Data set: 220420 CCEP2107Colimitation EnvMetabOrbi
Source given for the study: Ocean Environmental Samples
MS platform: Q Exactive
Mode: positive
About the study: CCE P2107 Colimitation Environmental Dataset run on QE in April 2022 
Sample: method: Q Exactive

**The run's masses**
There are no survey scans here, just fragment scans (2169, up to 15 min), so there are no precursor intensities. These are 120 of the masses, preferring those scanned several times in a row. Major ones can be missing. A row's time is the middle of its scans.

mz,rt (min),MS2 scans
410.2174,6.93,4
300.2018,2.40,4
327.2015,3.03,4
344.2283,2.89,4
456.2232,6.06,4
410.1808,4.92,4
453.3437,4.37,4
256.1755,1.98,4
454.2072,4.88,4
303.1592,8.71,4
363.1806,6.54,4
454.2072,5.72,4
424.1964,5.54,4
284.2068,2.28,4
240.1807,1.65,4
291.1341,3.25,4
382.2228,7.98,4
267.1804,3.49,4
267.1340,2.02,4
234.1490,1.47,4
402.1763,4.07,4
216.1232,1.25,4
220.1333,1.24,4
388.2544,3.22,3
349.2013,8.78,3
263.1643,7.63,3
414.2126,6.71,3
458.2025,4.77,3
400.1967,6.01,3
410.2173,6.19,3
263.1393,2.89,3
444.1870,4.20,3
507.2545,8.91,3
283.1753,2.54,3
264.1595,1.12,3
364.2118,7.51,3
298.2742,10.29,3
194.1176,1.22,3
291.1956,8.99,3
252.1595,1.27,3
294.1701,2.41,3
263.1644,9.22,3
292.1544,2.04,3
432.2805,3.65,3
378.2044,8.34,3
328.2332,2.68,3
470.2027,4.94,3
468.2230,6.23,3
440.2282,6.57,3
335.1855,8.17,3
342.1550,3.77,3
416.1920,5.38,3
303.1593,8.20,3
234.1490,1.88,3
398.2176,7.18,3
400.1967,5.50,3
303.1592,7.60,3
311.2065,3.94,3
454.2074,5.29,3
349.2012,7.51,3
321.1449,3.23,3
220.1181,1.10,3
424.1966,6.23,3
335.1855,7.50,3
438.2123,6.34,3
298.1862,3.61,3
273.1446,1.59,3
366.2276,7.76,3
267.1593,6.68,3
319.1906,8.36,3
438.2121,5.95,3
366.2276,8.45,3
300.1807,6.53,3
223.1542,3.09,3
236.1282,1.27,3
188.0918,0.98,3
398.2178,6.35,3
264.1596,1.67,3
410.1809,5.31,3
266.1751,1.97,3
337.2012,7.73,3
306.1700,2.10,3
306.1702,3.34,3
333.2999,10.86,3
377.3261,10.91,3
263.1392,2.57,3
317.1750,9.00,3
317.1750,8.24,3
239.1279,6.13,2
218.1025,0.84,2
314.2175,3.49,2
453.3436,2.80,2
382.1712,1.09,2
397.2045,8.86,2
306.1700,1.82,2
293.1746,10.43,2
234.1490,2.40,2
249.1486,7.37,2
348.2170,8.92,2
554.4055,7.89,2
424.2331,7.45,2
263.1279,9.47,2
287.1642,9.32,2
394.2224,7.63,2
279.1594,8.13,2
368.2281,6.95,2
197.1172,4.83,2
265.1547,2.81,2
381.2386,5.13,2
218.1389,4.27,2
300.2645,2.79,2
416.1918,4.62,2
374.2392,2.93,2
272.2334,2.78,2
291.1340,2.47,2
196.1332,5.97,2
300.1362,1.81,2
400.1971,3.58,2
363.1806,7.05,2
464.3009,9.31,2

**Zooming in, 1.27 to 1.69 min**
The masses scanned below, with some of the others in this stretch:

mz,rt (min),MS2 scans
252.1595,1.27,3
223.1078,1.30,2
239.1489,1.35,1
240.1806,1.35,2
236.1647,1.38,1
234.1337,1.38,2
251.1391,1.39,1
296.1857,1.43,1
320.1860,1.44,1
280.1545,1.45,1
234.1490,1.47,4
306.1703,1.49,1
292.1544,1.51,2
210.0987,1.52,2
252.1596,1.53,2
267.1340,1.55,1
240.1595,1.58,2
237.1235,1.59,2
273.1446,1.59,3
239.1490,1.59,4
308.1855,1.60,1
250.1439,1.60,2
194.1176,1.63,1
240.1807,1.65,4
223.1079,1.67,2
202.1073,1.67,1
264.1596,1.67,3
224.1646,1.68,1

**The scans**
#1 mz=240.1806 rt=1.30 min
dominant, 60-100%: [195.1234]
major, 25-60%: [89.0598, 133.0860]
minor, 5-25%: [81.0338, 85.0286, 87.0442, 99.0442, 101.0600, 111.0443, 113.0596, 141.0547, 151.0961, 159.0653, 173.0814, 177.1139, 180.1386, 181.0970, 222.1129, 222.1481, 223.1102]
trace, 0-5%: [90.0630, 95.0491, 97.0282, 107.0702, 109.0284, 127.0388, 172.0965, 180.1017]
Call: C10H26NO5+; most likely C10H22O5 as [M+NH4]+. No structure assigned. (p = 0.88).
Annotated peaks: 81.0338 C5H5O+; 85.0286 C4H5O2+; 87.0442 C4H7O2+; 89.0598 C4H9O2+; 97.0282 C5H5O2+; 99.0442 C5H7O2+; 101.0600 C5H9O2+; 111.0443 C6H7O2+; 113.0596 C6H9O2+; 151.0961 C6H15O4+ loss of C4H11NO; 195.1234 C8H19O5+ loss of C2H7N
Possible structures for C10H22O5 [M+NH4]+ (probability): 3,6,9,12-Tetraoxatetradecan-1-ol, CCOCCOCCOCCOCCO: 43%; not listed: 57%

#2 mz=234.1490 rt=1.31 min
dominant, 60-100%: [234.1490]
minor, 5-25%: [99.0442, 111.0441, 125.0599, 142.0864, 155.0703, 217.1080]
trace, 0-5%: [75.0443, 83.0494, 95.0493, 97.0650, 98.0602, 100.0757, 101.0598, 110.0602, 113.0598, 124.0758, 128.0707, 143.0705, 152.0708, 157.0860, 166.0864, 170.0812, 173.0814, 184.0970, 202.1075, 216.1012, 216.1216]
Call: Tentative composition C14H20NO2+. A better scan would help confirm this. (p = 0.80).
Annotated peaks: 75.0443 C3H7O2+; 83.0494 C5H7O+; 95.0493 C6H7O+; 97.0650 C6H9O+; 98.0602 C5H8NO+; 99.0442 C5H7O2+; 100.0757 C5H10NO+; 101.0598 C5H9O2+; 110.0602 C6H8NO+; 111.0441 C6H7O2+; 113.0598 C6H9O2+; 124.0758 C7H10NO+; 125.0599 C7H9O2+; 128.0707 C6H10NO2+; 142.0864 C7H12NO2+ loss of C7H8; 152.0708 C8H10NO2+ loss of C6H10; 166.0864 C9H12NO2+ loss of C5H8; 234.1490 C14H20NO2+ (precursor)

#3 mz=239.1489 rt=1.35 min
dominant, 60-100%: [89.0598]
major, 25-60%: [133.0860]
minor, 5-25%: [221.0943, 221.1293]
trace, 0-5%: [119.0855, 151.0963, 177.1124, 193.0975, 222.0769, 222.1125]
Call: Low-mass fragments fit 89.0598 C4H9O2+. Candidate ion formulas, none certain: C10H23O6+ 0.53. If right, neutral C10H22O6, [M+H]+. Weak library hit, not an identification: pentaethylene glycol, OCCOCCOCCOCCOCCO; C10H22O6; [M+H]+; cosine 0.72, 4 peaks.

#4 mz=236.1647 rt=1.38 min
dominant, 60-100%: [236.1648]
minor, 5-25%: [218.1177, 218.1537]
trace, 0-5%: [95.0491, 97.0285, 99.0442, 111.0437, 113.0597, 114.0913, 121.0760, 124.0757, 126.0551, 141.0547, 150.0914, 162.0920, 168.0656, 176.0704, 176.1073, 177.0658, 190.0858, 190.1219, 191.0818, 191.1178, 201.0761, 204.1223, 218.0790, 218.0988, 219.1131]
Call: Composition C14H22NO2+; not identified further.

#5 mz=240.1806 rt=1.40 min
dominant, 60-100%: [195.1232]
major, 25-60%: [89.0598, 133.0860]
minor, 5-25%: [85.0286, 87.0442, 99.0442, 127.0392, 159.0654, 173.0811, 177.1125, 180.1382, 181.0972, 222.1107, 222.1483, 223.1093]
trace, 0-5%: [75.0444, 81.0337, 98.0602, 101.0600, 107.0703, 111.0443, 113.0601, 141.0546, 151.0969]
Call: C10H26NO5+; most likely C10H22O5 as [M+NH4]+. No structure assigned. (p = 0.89).
Annotated peaks: 85.0286 C4H5O2+; 87.0442 C4H7O2+; 89.0598 C4H9O2+; 99.0442 C5H7O2+; 107.0703 C4H11O3+; 111.0443 C6H7O2+; 151.0969 C6H15O4+ loss of C4H11NO; 177.1125 C8H17O4+; 195.1232 C8H19O5+ loss of C2H7N
Possible structures for C10H22O5 [M+NH4]+ (probability): 3,6,9,12-Tetraoxatetradecan-1-ol, CCOCCOCCOCCOCCO: 43%; not listed: 57%

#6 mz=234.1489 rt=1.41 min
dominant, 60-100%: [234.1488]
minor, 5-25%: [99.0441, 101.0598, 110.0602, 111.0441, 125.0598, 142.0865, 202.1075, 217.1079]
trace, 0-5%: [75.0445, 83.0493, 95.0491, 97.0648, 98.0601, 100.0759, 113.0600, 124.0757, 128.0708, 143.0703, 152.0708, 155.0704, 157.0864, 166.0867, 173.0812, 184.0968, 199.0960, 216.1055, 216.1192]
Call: Tentative composition C14H20NO2+. A better scan would help confirm this. (p = 0.80).
Annotated peaks: 75.0445 C3H7O2+; 83.0493 C5H7O+; 95.0491 C6H7O+; 97.0648 C6H9O+; 98.0601 C5H8NO+; 99.0441 C5H7O2+; 100.0759 C5H10NO+; 101.0598 C5H9O2+; 110.0602 C6H8NO+; 111.0441 C6H7O2+; 113.0600 C6H9O2+; 124.0757 C7H10NO+; 125.0598 C7H9O2+; 128.0708 C6H10NO2+; 142.0865 C7H12NO2+ loss of C7H8; 152.0708 C8H10NO2+ loss of C6H10; 166.0867 C9H12NO2+ loss of C5H8; 234.1488 C14H20NO2+ (precursor)

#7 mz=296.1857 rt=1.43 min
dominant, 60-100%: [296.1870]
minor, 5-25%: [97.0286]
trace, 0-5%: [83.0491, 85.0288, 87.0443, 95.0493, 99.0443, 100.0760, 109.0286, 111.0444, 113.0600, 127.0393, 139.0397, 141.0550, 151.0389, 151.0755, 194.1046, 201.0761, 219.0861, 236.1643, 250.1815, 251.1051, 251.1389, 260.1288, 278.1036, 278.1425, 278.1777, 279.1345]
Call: Tentative composition C16H26NO4+. (p = 0.83).
Annotated peaks: 83.0491 C5H7O+; 85.0288 C4H5O2+; 87.0443 C4H7O2+; 95.0493 C6H7O+; 97.0286 C5H5O2+; 99.0443 C5H7O2+; 100.0760 C5H10NO+; 109.0286 C6H5O2+; 111.0444 C6H7O2+; 113.0600 C6H9O2+; 127.0393 C6H7O3+; 139.0397 C7H7O3+; 141.0550 C7H9O3+; 151.0389 C8H7O3+; 151.0755 C9H11O2+; 236.1643 C14H22NO2+ loss of C2H4O2; 296.1870 C16H26NO4+ (precursor)

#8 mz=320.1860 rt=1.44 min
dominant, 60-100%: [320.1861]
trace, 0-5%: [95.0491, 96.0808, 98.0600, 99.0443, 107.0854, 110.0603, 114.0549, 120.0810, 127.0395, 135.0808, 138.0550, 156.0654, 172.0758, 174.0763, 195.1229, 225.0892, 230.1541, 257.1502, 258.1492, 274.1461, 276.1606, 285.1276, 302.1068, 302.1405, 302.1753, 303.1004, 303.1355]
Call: C18H26NO4+; most likely C18H25NO4 as [M+H]+. No structure assigned. (p = 0.70).
Annotated peaks: 95.0491 C6H7O+; 96.0808 C6H10N+; 98.0600 C5H8NO+; 99.0443 C5H7O2+; 107.0854 C8H11+; 110.0603 C6H8NO+; 114.0549 C5H8NO2+; 120.0810 C8H10N+; 127.0395 C6H7O3+; 135.0808 C9H11O+; 138.0550 C7H8NO2+; 156.0654 C7H10NO3+; 172.0758 C11H10NO+; 174.0763 C7H12NO4+; 230.1541 C15H20NO+ loss of C3H6O3; 258.1492 C16H20NO2+ loss of C2H6O2; 276.1606 C16H22NO3+ loss of C2H4O; 302.1753 C18H24NO3+ loss of H2O; 320.1861 C18H26NO4+ (precursor)

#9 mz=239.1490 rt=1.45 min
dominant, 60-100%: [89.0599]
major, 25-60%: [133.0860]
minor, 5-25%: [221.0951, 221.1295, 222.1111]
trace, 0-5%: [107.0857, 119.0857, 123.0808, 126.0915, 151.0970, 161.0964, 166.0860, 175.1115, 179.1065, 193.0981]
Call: Candidate ion formulas, none certain: C10H23O6+ 0.60. If right, neutral C10H22O6, [M+H]+. Assuming C10H23O6+: peaks explained: 119.0857 C9H11+, 89.0599 C4H9O2+. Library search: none.

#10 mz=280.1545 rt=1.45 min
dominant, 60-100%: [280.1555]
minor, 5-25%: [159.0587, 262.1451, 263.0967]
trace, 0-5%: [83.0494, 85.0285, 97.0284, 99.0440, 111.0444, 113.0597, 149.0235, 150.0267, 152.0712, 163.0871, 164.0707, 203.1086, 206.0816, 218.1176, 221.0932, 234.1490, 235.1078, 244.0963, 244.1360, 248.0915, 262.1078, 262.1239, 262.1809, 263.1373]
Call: Composition C15H22NO4+; not identified further.

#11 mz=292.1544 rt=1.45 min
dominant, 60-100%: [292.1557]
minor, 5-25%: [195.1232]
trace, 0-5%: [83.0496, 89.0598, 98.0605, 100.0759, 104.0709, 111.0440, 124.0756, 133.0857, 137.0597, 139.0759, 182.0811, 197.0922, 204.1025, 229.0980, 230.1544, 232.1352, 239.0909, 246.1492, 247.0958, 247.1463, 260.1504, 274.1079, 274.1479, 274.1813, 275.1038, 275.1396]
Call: Tentative composition C16H22NO4+. (p = 0.84).
Annotated peaks: 83.0496 C5H7O+; 98.0605 C5H8NO+; 100.0759 C5H10NO+; 104.0709 C4H10NO2+; 111.0440 C6H7O2+; 124.0756 C7H10NO+; 137.0597 C8H9O2+; 139.0759 C8H11O2+; 182.0811 C9H12NO3+; 204.1025 C12H14NO2+ loss of C4H8O2; 230.1544 C15H20NO+ loss of CH2O3; 246.1492 C15H20NO2+ loss of CH2O2; 247.0958 C14H15O4+ loss of C2H7N; 292.1557 C16H22NO4+ (precursor)
Possible structures for C16H21NO4 [M+H]+ (probability): 4-cyano-4-(3,4-dimethoxyphenyl)-5-methylhexanoic acid, COc1ccc(C(C#N)(CCC(=O)O)C(C)C)cc1OC: 35%; O=C1C=C2C(O)(CCCN3CCC4=CCC(O)CC423)CO1: 4%; COc1c(C)cnc(CC2(C(=O)O)CC3CCC2O3)c1C: 3%; not listed: 58%

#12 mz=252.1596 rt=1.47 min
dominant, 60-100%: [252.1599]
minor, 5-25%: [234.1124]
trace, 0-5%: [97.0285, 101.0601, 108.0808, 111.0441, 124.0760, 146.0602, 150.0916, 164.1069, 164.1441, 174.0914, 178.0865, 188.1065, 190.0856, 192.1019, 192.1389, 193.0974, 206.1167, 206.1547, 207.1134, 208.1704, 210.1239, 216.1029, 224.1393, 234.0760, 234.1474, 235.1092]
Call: Composition C14H22NO3+; not identified further.

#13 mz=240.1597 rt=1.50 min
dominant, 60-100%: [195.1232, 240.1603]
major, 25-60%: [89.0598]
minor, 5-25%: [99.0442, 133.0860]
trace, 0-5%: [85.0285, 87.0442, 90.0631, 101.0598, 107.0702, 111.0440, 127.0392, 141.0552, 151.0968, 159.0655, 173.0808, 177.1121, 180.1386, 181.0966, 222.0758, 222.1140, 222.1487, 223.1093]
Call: Tentative composition C13H22NO3+. A better scan would help confirm this.

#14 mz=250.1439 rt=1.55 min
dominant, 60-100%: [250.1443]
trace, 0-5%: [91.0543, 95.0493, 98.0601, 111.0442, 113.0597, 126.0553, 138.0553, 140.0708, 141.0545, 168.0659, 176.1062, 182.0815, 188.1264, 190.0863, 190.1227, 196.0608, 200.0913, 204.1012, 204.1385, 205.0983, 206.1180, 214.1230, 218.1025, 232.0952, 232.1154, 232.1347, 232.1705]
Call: Composition C14H20NO3+; not identified further. (p = 0.99).
Annotated peaks: 91.0543 C7H7+; 95.0493 C6H7O+; 98.0601 C5H8NO+; 111.0442 C6H7O2+; 113.0597 C6H9O2+; 126.0553 C6H8NO2+; 138.0553 C7H8NO2+; 140.0708 C7H10NO2+; 141.0545 C7H9O3+; 168.0659 C8H10NO3+ loss of C6H10; 176.1062 C11H14NO+ loss of C3H6O2; 182.0815 C9H12NO3+ loss of C5H8; 190.0863 C11H12NO2+ loss of C3H8O; 190.1227 C12H16NO+ loss of C2H4O2; 204.1012 C12H14NO2+ loss of C2H6O; 204.1385 C13H18NO+ loss of CH2O2; 206.1180 C12H16NO2+ loss of C2H4O; 214.1230 C14H16NO+ loss of 2 H2O; 250.1443 C14H20NO3+ (precursor)

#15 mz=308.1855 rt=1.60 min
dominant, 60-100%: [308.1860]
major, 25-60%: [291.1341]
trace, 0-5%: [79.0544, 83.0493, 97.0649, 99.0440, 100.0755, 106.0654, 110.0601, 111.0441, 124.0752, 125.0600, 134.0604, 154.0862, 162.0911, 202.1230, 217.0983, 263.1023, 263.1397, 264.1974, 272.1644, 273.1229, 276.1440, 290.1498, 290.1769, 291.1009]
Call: Tentative composition C17H26NO4+. A better scan would help confirm this.

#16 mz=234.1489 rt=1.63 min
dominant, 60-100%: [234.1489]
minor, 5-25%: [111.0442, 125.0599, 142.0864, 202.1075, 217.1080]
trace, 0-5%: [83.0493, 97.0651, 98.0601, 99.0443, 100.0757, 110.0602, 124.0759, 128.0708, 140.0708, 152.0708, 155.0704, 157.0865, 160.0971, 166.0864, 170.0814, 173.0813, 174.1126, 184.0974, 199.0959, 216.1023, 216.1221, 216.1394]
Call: Composition C14H20NO2+; not identified further. A better scan would help confirm this. (p = 0.98).
Annotated peaks: 83.0493 C5H7O+; 97.0651 C6H9O+; 98.0601 C5H8NO+; 99.0443 C5H7O2+; 100.0757 C5H10NO+; 110.0602 C6H8NO+; 111.0442 C6H7O2+; 124.0759 C7H10NO+; 125.0599 C7H9O2+; 128.0708 C6H10NO2+; 140.0708 C7H10NO2+ loss of C7H10; 142.0864 C7H12NO2+ loss of C7H8; 152.0708 C8H10NO2+ loss of C6H10; 166.0864 C9H12NO2+ loss of C5H8; 216.1394 C14H18NO+ loss of H2O; 234.1489 C14H20NO2+ (precursor)

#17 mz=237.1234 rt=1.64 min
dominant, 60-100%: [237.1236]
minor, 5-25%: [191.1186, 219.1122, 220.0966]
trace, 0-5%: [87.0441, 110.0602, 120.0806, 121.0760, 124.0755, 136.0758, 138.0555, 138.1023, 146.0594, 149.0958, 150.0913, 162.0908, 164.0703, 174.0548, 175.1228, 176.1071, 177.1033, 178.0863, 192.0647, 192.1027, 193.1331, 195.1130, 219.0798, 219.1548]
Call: C12H17N2O3+; most likely C12H16N2O3 as [M+H]+. No structure assigned. (p = 0.81).
Annotated peaks: 87.0441 C4H7O2+; 110.0602 C6H8NO+; 120.0806 C8H10N+; 121.0760 C7H9N2+; 124.0755 C7H10NO+; 136.0758 C8H10NO+; 138.0555 C7H8NO2+ loss of C5H9NO; 146.0594 C9H8NO+ loss of C3H9NO2; 149.0958 C10H13O+ loss of C2H4N2O2; 150.0913 C9H12NO+ loss of C3H5NO2; 162.0908 C10H12NO+ loss of C2H5NO2; 164.0703 C9H10NO2+ loss of C3H7NO; 174.0548 C10H8NO2+; 175.1228 C11H15N2+ loss of CH2O3; 176.1071 C11H14NO+ loss of CH3NO2; 177.1033 C10H13N2O+ loss of C2H4O2; 178.0863 C10H12NO2+ loss of C2H5NO; 191.1186 C11H15N2O+ loss of CH2O2; 192.1027 C11H14NO2+ loss of CH3NO; 193.1331 C11H17N2O+ loss of CO2; 195.1130 C10H15N2O2+ loss of C2H2O; 219.1122 C12H15N2O2+ loss of H2O; 220.0966 C12H14NO3+ loss of NH3; 237.1236 C12H17N2O3+ (precursor)

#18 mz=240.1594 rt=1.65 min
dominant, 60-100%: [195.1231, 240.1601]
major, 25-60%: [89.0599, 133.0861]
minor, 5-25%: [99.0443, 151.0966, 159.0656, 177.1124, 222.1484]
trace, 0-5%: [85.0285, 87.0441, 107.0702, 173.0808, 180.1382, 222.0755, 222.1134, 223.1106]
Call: Tentative composition C13H22NO3+. A better scan would help confirm this.

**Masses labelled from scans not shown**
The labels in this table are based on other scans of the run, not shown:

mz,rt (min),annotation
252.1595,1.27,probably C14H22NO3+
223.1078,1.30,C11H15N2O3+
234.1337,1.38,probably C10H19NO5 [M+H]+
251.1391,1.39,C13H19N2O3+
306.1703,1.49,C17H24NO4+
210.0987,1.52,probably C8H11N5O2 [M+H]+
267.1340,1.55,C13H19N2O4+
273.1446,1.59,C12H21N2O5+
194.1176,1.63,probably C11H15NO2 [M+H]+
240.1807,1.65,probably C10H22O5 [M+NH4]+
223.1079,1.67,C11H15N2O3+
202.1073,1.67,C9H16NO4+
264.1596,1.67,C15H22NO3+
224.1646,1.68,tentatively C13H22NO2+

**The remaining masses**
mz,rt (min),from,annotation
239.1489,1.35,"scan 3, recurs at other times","unlabelled (perhaps background, or a peak's tail)"
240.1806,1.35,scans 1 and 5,probably C10H22O5 [M+NH4]+
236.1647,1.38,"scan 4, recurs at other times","probably C14H22NO2+ (perhaps background, or a peak's tail)"
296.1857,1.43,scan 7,tentatively C16H26NO4+
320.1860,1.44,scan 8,probably C18H25NO4 [M+H]+
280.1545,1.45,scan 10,probably C15H22NO4+
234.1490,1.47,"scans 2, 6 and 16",tentatively C14H20NO2+
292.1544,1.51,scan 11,tentatively C16H22NO4+
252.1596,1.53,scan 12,probably C14H22NO3+
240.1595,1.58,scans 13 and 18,tentatively C13H22NO3+
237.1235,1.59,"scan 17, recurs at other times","probably C12H16N2O3 [M+H]+ (perhaps background, or a peak's tail)"
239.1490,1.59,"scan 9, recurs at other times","unlabelled (perhaps background, or a peak's tail)"
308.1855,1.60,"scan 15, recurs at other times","tentatively C17H26NO4+ (perhaps background, or a peak's tail)"
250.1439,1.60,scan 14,C14H20NO3+